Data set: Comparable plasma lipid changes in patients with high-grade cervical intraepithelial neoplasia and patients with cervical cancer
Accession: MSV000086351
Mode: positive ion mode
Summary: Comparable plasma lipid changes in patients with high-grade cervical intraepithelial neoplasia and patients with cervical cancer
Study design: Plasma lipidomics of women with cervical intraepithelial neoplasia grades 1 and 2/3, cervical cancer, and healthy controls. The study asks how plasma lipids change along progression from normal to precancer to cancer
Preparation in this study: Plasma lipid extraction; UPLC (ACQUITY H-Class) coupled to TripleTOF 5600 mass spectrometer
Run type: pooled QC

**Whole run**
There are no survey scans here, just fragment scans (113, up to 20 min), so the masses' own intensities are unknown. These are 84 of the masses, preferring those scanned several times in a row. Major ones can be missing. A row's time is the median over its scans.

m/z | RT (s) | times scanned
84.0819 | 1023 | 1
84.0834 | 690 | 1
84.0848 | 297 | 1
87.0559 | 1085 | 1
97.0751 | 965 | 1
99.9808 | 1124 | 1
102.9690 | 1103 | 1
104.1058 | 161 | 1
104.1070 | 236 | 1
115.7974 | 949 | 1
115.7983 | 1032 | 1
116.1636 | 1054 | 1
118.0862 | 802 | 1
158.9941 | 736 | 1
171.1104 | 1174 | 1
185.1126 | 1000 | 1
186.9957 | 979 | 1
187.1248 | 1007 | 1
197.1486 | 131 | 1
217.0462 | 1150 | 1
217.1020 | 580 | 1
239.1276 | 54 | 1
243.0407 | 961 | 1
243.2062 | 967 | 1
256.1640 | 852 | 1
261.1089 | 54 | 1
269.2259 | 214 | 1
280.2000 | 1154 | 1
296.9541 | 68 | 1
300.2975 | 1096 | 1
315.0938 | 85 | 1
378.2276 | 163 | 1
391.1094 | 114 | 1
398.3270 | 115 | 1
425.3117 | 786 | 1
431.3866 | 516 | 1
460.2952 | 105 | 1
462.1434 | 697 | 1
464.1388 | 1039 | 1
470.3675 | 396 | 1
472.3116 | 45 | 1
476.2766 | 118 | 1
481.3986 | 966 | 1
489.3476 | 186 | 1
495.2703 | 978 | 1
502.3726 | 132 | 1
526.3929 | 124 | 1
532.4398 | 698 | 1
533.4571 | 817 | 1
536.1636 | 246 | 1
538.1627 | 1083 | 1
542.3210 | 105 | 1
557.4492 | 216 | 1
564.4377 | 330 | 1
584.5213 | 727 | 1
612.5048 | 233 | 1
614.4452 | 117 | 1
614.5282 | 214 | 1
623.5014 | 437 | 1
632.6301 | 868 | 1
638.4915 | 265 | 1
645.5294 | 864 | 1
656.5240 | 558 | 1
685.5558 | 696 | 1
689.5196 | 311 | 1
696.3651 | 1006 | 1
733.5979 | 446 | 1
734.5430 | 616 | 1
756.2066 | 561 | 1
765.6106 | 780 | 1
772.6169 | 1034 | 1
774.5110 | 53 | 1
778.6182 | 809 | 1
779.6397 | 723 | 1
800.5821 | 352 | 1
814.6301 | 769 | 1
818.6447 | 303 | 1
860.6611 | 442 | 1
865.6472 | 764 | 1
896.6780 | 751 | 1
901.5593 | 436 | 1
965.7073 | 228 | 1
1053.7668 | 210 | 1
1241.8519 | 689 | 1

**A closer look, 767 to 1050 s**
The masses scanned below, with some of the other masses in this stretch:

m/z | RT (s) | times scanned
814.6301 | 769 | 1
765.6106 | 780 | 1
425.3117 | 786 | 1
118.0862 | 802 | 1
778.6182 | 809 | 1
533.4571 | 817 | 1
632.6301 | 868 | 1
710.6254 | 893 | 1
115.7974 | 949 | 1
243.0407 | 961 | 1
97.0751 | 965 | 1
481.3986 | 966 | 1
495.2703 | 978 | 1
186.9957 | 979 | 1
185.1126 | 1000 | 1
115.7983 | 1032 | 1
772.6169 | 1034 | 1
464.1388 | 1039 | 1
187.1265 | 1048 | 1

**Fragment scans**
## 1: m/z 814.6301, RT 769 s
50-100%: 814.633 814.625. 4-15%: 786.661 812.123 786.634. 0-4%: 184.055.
Tentative composition C46H89NO8P+. A better scan would help confirm this.

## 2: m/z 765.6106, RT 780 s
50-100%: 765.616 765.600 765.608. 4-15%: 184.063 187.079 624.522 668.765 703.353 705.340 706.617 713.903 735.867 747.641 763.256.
A weak lead: PC 33:0, C41H82NO8P, [M+NH4]+.

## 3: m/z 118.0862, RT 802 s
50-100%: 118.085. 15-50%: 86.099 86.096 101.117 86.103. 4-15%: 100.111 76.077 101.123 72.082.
Tentative composition C5H12NO2+.

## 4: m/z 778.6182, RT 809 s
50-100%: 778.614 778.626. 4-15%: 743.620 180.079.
Probably HexCer 38:1;O2, C44H85NO8, as [M+Na]+. This ion alone may not settle the call. Confidence 0.75.

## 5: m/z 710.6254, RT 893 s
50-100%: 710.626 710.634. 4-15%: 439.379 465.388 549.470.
Tentative composition C43H84NO6+. Confidence 0.81. Likely class: Glycerolipids.
Peak formulas, by exact mass:
  710.634: C43H84NO6+ precursor
  710.626: C43H84NO6+ precursor
  439.379: C27H51O4+

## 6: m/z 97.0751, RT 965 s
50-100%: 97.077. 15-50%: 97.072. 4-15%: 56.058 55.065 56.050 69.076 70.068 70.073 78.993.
Tentative composition C5H9N2+. A better scan would help confirm this.

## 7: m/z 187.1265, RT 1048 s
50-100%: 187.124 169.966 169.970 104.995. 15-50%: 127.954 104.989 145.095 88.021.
Tentative composition C9H19N2S+. This spectrum alone may not be enough to confirm it.

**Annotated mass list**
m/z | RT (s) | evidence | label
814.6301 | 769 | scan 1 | tentatively C46H89NO8P+
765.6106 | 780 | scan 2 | tentatively PC 33:0, C41H82NO8P [M+NH4]+
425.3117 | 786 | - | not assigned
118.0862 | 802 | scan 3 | tentatively C5H12NO2+
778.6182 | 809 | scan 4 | likely HexCer 38:1;O2, C44H85NO8 [M+Na]+
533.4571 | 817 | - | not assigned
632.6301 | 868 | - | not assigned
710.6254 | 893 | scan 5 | tentatively C43H84NO6+
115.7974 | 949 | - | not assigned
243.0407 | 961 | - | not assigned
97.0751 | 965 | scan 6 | tentatively C5H9N2+
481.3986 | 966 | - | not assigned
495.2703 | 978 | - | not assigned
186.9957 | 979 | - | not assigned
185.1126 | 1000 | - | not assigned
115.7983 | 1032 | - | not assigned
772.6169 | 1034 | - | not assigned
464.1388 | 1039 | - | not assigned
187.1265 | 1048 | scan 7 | tentatively C9H19N2S+